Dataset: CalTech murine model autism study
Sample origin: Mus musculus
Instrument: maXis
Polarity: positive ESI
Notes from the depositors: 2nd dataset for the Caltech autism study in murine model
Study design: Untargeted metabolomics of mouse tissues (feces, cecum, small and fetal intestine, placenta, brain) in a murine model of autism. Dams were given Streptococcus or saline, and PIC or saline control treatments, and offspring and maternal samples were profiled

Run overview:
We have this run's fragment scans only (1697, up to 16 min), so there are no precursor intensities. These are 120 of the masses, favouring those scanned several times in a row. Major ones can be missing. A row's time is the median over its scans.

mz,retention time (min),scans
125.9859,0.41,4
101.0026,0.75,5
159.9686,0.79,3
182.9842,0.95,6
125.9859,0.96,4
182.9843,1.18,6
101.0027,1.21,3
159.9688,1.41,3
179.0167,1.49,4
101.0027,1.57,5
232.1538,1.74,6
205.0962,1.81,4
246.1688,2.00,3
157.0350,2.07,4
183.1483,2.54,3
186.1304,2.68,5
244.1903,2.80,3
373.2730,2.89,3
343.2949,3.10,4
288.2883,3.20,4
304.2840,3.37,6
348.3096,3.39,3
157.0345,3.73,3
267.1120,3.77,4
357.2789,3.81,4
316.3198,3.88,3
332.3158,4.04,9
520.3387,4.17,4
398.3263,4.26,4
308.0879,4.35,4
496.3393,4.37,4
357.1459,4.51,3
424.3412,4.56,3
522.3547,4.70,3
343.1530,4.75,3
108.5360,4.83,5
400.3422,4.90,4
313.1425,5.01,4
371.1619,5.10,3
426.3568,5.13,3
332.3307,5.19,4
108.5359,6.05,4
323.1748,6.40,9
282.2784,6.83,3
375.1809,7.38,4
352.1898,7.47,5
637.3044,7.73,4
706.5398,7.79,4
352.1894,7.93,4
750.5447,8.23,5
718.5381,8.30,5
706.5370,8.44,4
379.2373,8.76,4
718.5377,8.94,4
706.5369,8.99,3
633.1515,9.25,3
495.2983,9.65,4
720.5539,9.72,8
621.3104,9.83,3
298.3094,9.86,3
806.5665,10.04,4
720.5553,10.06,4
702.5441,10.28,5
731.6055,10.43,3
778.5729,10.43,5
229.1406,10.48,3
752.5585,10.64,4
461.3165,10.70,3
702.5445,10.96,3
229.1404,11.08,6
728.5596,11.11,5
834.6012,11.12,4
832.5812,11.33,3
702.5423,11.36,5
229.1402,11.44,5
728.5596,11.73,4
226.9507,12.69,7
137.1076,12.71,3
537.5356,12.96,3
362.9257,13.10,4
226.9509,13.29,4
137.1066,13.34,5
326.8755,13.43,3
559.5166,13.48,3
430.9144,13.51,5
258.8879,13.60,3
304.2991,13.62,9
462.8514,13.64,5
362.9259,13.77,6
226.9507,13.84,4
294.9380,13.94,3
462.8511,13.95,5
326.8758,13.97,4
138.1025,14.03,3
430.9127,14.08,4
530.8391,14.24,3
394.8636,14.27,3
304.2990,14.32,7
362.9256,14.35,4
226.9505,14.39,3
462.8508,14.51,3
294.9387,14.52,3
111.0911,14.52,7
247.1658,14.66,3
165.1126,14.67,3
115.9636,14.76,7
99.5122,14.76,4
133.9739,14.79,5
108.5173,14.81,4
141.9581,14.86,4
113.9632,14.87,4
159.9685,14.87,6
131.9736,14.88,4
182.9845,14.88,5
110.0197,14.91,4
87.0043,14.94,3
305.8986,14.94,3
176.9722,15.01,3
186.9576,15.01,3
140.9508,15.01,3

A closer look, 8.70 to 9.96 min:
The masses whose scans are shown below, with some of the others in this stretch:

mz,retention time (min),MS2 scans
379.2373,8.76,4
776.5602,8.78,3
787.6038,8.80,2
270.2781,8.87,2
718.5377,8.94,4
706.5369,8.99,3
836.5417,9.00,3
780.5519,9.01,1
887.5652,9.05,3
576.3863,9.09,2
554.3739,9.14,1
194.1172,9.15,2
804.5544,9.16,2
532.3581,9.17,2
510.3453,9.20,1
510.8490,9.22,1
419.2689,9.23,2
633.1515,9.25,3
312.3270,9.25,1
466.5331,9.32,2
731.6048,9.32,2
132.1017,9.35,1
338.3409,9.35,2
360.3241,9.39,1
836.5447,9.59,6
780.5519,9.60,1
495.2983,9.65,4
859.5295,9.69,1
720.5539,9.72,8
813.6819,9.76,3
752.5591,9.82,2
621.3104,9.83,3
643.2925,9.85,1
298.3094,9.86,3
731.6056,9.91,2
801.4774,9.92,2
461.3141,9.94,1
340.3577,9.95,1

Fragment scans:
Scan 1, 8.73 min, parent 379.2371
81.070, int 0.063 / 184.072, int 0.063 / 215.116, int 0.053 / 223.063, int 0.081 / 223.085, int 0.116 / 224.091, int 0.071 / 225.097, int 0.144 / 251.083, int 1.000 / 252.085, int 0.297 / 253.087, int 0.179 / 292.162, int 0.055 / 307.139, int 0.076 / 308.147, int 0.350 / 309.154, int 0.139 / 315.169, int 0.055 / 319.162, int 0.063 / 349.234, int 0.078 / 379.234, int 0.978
Ion formula C24H31N2O2+; adduct and structure open. This scan alone may not settle the call.

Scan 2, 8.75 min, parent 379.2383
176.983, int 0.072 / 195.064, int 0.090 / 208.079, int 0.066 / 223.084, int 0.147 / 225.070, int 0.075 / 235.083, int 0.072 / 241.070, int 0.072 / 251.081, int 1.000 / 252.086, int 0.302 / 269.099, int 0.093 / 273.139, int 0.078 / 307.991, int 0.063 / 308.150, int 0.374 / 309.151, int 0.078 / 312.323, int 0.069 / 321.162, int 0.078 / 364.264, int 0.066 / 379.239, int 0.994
C24H31N2O2+; most likely C24H30N2O2 as [M+H]+. No structure assigned. This scan alone may not settle the call.
Chance of each structure for C24H30N2O2 [M+H]+: 1,4-bis(pentylamino)anthracene-9,10-dione, CCCCCNc1ccc(NCCCCC)c2c1C(=O)c1ccccc1C2=O 0.13; CCCCCNc1ccc(NCCC(C)C)c2c1C(=O)c1ccccc1C2=O (in silico) 0.05; not listed 0.82

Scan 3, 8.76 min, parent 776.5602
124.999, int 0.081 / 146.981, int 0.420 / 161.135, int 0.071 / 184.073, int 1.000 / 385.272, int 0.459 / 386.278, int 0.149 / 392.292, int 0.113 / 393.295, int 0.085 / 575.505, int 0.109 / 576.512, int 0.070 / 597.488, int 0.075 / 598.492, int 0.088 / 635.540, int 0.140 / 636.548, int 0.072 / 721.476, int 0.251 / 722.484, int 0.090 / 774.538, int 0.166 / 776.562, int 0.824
Losses from the precursor: C2H8NO4P to 635.540. Ion formula C45H79NO7P+; adduct and structure open. Class: Glycerophospholipids. This scan alone may not settle the call.

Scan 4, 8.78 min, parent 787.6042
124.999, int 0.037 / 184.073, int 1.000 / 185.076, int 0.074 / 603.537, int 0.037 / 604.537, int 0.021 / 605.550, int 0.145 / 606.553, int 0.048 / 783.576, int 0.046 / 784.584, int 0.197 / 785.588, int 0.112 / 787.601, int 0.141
Ion formula C44H85NO8P+; adduct and structure open. Class: Glycerophospholipids. What was isolated is the M+1 isotope of that ion.

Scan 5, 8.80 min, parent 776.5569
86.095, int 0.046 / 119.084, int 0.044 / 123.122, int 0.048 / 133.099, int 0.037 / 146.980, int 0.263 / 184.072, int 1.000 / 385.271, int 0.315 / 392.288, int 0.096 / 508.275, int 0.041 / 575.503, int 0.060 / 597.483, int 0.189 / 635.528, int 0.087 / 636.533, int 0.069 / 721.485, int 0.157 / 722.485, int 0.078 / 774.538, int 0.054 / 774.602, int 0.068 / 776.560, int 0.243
Ion formula C45H79NO7P+; adduct and structure open. Class: Glycerophospholipids.

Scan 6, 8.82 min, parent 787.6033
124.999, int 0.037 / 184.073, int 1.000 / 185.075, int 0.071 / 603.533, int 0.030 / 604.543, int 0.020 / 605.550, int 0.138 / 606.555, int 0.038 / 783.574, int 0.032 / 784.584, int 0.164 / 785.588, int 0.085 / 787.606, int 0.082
Ion formula C44H85NO8P+; adduct and structure open. Class: Glycerophospholipids. What was isolated is the M+1 isotope of that ion.

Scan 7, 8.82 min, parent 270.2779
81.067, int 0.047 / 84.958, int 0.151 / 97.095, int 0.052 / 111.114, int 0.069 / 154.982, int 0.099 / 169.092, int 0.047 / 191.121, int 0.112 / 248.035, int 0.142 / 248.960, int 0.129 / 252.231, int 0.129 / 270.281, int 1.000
Ion formula probably C17H36NO+. This scan alone may not settle the call.

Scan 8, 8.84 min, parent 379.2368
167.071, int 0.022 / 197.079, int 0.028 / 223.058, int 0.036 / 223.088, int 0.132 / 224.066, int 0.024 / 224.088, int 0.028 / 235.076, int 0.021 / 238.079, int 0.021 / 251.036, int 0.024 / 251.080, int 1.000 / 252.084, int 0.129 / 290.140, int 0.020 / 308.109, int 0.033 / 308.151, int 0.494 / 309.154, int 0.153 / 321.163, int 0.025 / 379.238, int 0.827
[M+H]+ of C24H30N2O2; a weak lead is 1,4-bis(pentylamino)anthracene-9,10-dione, CCCCCNc1ccc(NCCCCC)c2c1C(=O)c1ccccc1C2=O or something close to it. Class: Anthracenes.
Chance of each structure for C24H30N2O2 [M+H]+: 1,4-bis(pentylamino)anthracene-9,10-dione, CCCCCNc1ccc(NCCCCC)c2c1C(=O)c1ccccc1C2=O 0.31; 1,4-bis(3-methylbutylamino)anthracene-9,10-dione, CC(C)CCNc1ccc(NCCC(C)C)c2c1C(=O)c1ccccc1C2=O 0.10; not listed 0.59

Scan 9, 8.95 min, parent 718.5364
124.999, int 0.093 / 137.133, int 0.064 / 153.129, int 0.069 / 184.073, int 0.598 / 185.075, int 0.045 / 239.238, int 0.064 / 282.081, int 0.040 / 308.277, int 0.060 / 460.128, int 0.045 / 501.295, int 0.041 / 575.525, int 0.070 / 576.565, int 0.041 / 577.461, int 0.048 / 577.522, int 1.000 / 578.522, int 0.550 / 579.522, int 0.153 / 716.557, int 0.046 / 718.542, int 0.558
Fragments: 578.522 C33H73NO4P+, 577.522 C37H69O4+, 184.073 C5H15NO4P+. Ion formula C39H77NO8P+; adduct and structure open. Class: Glycerophospholipids.

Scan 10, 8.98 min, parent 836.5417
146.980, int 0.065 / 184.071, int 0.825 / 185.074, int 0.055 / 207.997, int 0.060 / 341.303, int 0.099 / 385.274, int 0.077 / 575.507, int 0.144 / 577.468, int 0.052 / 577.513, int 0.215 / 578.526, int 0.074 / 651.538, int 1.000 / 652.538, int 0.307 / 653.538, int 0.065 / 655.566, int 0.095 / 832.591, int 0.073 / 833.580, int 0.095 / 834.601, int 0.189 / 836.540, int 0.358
Ion formula C46H79NO10P+; adduct and structure open.

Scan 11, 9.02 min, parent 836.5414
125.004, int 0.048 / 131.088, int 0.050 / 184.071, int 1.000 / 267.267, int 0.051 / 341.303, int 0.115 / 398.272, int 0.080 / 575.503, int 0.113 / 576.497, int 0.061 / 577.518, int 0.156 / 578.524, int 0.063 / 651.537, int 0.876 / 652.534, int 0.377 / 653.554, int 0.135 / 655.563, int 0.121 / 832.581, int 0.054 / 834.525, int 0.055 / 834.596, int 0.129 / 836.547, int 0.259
Ion formula C46H79NO10P+; adduct and structure open. Class: Glycerophospholipids.

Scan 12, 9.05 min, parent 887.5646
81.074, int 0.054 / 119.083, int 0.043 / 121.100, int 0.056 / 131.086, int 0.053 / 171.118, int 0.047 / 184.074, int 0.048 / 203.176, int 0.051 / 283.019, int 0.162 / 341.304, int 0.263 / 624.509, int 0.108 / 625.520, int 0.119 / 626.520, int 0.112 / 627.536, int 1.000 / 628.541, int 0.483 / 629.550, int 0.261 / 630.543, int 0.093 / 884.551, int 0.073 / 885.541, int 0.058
Fragment formulas: 629.550 C41H73O4+, 627.536 C41H71O4+, 341.304 C21H41O3+. C47H84O13P+; most likely C47H83O13P as [M+H]+. No structure assigned. Class: Glycerophospholipids.

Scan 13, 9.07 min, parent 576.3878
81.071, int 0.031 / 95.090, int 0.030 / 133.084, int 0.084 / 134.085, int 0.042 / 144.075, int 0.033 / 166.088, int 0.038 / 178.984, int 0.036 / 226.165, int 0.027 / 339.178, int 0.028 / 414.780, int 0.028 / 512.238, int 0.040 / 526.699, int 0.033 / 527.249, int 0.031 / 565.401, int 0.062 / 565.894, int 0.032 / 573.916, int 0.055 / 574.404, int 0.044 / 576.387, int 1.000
Ion formula probably C31H55NNaO7+. The call may need more than this one scan.

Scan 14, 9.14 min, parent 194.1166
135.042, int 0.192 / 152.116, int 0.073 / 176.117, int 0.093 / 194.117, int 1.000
Ion formula C11H16NO2+; adduct and structure open. This scan alone may not settle the call.

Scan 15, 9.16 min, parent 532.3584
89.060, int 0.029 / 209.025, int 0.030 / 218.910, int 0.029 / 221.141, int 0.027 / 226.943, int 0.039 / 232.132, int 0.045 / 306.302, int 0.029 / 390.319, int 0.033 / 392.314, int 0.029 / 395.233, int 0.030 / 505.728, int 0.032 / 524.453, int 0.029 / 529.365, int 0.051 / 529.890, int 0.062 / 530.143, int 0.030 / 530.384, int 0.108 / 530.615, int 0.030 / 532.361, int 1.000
Formula: undetermined. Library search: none.

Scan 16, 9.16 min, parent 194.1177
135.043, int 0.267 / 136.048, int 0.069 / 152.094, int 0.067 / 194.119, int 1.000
Ion formula C11H16NO2+; adduct and structure open.

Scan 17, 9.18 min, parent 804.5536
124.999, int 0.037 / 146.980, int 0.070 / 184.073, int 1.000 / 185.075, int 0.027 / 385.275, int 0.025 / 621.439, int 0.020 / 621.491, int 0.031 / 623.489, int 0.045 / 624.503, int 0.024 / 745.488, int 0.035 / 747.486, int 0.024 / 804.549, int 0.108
[M+H]+ of PC 38:7, C46H78NO8P.

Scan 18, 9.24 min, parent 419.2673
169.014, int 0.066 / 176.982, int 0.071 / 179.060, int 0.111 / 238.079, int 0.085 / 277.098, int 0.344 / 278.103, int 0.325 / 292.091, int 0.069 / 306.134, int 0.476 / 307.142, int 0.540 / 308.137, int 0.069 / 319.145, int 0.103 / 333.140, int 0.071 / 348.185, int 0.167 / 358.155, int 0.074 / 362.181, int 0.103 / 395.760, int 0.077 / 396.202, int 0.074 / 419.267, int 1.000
Tentative formulas, best first: C27H35N2O2+ 0.10. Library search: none.

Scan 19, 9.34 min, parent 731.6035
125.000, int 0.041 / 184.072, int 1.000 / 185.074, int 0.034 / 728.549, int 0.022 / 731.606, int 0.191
Fragments: 184.072 C5H15NO4P+, 125.000 C2H6O4P+. SM 36:1;O2, C41H83N2O6P, [M+H]+; sphingomyelin by its class-specific fragments. Sum composition; the individual chains are not resolved.

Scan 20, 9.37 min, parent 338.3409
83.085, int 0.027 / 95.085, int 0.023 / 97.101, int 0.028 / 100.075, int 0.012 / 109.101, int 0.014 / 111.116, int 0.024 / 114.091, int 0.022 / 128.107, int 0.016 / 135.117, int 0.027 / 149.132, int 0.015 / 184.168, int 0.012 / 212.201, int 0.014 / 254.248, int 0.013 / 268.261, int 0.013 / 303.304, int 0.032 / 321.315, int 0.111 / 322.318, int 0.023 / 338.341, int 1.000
C22H44NO+; most likely C22H43NO as [M+H]+. No structure assigned. Class: Fatty Acyls.

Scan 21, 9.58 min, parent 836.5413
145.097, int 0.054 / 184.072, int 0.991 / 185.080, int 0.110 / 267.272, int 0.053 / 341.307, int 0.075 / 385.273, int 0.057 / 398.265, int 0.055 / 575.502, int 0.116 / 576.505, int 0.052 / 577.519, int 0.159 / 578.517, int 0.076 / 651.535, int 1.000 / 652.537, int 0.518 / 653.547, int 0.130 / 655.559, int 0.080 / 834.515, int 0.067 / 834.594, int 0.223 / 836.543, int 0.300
C46H79NO10P+; most likely C46H78NO10P as [M+H]+. No structure assigned. Class: Glycerophospholipids.

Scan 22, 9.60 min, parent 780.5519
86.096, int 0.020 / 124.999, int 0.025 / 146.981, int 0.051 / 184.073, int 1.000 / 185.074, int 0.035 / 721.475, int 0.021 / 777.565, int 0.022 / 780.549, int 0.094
C44H79NO8P+; most likely C44H78NO8P as [M+H]+. No structure assigned. Class: Glycerophospholipids.

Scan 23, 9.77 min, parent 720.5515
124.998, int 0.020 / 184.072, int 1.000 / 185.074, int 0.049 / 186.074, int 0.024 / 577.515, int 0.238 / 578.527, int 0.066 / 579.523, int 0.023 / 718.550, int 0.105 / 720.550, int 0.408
Assigned product ions: 577.515 C37H69O4+, 184.072 C5H15NO4P+. [M+H]+ of PC 31:0, C39H78NO8P (rule-based lipid annotation). Only the total of carbons and double bonds is known.

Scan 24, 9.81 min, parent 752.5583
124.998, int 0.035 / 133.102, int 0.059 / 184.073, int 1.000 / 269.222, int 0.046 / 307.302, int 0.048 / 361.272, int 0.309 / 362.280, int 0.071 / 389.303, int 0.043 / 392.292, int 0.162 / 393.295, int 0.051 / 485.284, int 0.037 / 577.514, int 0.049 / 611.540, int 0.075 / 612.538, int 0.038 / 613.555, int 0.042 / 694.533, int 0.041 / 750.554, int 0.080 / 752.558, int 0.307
Ion formula C43H79NO7P+; adduct and structure open. Class: Glycerophospholipids.

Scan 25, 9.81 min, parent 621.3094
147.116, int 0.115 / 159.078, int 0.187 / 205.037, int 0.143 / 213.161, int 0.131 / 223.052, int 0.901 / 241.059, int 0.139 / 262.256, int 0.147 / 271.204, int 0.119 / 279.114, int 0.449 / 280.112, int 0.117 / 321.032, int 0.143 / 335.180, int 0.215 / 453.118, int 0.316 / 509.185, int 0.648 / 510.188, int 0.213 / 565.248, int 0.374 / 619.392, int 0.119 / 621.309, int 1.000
Fragment formulas: 565.248 C29H43O7P2+, 509.185 C25H35O7P2+, 453.118 C21H27O7P2+, 223.052 C11H12O3P+. C33H51O7P2+; most likely C33H50O7P2 as [M+H]+. No structure assigned.
Chance of each structure for C33H50O7P2 [M+H]+: CC(C)(C)c1ccc(OP2OCC3(CO2)COP(=O)(Oc2ccc(C(C)(C)C)cc2C(C)(C)C)OC3)c(C(C)(C)C)c1 0.13; not listed 0.87

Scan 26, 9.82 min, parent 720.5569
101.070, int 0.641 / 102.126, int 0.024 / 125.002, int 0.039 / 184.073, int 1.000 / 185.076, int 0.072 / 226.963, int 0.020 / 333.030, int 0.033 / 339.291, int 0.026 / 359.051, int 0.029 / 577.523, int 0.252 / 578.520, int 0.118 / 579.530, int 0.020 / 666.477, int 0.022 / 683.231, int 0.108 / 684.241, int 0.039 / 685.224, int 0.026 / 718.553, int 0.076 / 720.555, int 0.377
Level 3: PC 31:0 | C39H78NO8P | [M+H]+.

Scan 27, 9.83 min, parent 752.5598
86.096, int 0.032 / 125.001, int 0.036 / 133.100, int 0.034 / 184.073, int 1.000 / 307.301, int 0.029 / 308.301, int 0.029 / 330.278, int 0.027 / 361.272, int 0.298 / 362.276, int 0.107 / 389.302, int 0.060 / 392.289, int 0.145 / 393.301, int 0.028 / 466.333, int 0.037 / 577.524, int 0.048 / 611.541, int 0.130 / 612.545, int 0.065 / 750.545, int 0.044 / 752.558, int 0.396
Fragment formulas: 392.289 C20H43NO4P+, 361.272 C23H37O3+, 184.073 C5H15NO4P+. Ion formula C43H79NO7P+; adduct and structure open. Class: Glycerophospholipids.

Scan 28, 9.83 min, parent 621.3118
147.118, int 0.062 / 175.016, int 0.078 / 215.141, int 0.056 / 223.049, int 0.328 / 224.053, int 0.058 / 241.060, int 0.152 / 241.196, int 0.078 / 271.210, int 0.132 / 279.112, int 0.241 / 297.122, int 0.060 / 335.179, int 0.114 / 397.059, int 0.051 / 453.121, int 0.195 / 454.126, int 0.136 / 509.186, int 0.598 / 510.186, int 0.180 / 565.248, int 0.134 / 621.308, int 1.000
Fragment formulas: 565.248 C29H43O7P2+, 509.186 C25H35O7P2+, 453.121 C21H27O7P2+, 223.049 C4H17O6P2+. C33H51O7P2+; most likely C33H50O7P2 as [M+H]+. No structure assigned.
Chance of each structure for C33H50O7P2 [M+H]+: CC(C)(C)c1ccc(OP2OCC3(CO2)COP(=O)(Oc2ccc(C(C)(C)C)cc2C(C)(C)C)OC3)c(C(C)(C)C)c1 0.45; not listed 0.55

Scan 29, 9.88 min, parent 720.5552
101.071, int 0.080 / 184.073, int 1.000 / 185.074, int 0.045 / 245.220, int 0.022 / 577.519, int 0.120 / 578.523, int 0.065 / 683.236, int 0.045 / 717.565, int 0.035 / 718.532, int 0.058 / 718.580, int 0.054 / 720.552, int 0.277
Assigned ions: 577.519 C37H69O4+, 184.073 C5H15NO4P+. [M+H]+ of PC 31:0, C39H78NO8P (rule-based lipid annotation). Sum composition; the individual chains are not resolved.

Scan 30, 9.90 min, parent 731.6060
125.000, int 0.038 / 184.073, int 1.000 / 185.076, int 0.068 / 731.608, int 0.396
sphingomyelin; SM 36:1;O2; C41H83N2O6P; [M+H]+.

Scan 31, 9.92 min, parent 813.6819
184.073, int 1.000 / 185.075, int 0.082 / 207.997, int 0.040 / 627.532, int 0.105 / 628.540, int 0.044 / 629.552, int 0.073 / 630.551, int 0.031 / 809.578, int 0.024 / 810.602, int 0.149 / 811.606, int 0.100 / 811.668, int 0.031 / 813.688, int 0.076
Peaks explained: 628.540 C37H75NO4P+, 184.073 C5H15NO4P+. [M+H]+ of SM 42:2;O2, C47H93N2O6P (rule-based lipid annotation). Only the total of carbons and double bonds is known.

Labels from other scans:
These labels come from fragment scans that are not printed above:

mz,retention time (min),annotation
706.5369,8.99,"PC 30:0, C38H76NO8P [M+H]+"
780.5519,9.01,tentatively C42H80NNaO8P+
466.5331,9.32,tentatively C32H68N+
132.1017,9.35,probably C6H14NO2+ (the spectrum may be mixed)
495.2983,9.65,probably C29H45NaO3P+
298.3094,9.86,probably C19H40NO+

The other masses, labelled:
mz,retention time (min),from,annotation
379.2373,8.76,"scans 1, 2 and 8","tentatively 1,4-bis(pentylamino)anthracene-9,10-dione or an isomer, C24H30N2O2 [M+H]+, usually a lab contaminant"
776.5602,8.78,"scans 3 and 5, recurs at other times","probably C45H79NO7P+ (perhaps background, or a peak's tail)"
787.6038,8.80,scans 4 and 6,perhaps an isotope peak of C44H85NO8P+
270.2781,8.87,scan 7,tentatively C17H36NO+
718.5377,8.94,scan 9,C39H77NO8P+
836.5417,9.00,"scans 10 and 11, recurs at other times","probably C46H79NO10P+ (perhaps background, or a peak's tail)"
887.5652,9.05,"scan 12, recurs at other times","probably C47H83O13P [M+H]+ (perhaps background, or a peak's tail)"
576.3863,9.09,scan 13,tentatively C31H55NNaO7+
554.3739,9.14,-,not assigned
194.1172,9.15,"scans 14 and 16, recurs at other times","probably C11H16NO2+ (perhaps background, or a peak's tail)"
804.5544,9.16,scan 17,"PC 38:7, C46H78NO8P [M+H]+"
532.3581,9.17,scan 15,not assigned
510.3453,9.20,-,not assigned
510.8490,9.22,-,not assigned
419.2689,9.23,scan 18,not assigned
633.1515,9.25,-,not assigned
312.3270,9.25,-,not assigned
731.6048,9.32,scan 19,"SM 36:1;O2, C41H83N2O6P [M+H]+"
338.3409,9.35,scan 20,probably C22H43NO [M+H]+
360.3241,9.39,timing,probably [M+Na]+ of the molecule that gives 338.3409 (C22H43NO)
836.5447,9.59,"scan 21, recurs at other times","probably C46H78NO10P [M+H]+ (perhaps background, or a peak's tail)"
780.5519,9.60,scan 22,probably C44H78NO8P [M+H]+
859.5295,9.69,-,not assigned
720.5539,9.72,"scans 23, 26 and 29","PC 31:0, C39H78NO8P [M+H]+"
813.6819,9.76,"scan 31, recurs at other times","SM 42:2;O2, C47H93N2O6P [M+H]+ (perhaps background, or a peak's tail)"
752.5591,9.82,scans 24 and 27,C43H79NO7P+
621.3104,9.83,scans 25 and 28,probably C33H50O7P2 [M+H]+
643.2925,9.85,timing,probably [M+Na]+ of the molecule that gives 621.3104 (C33H50O7P2)
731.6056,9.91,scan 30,"SM 36:1;O2, C41H83N2O6P [M+H]+"
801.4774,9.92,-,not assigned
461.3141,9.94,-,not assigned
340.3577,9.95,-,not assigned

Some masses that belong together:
- At 9.35 min, 2 masses probably come from one molecule, C22H43NO: 338.3409 [M+H]+ and 360.3241 [M+Na]+.
- At 9.83 min, 2 masses probably come from one molecule, C33H50O7P2: 621.3104 [M+H]+ and 643.2925 [M+Na]+.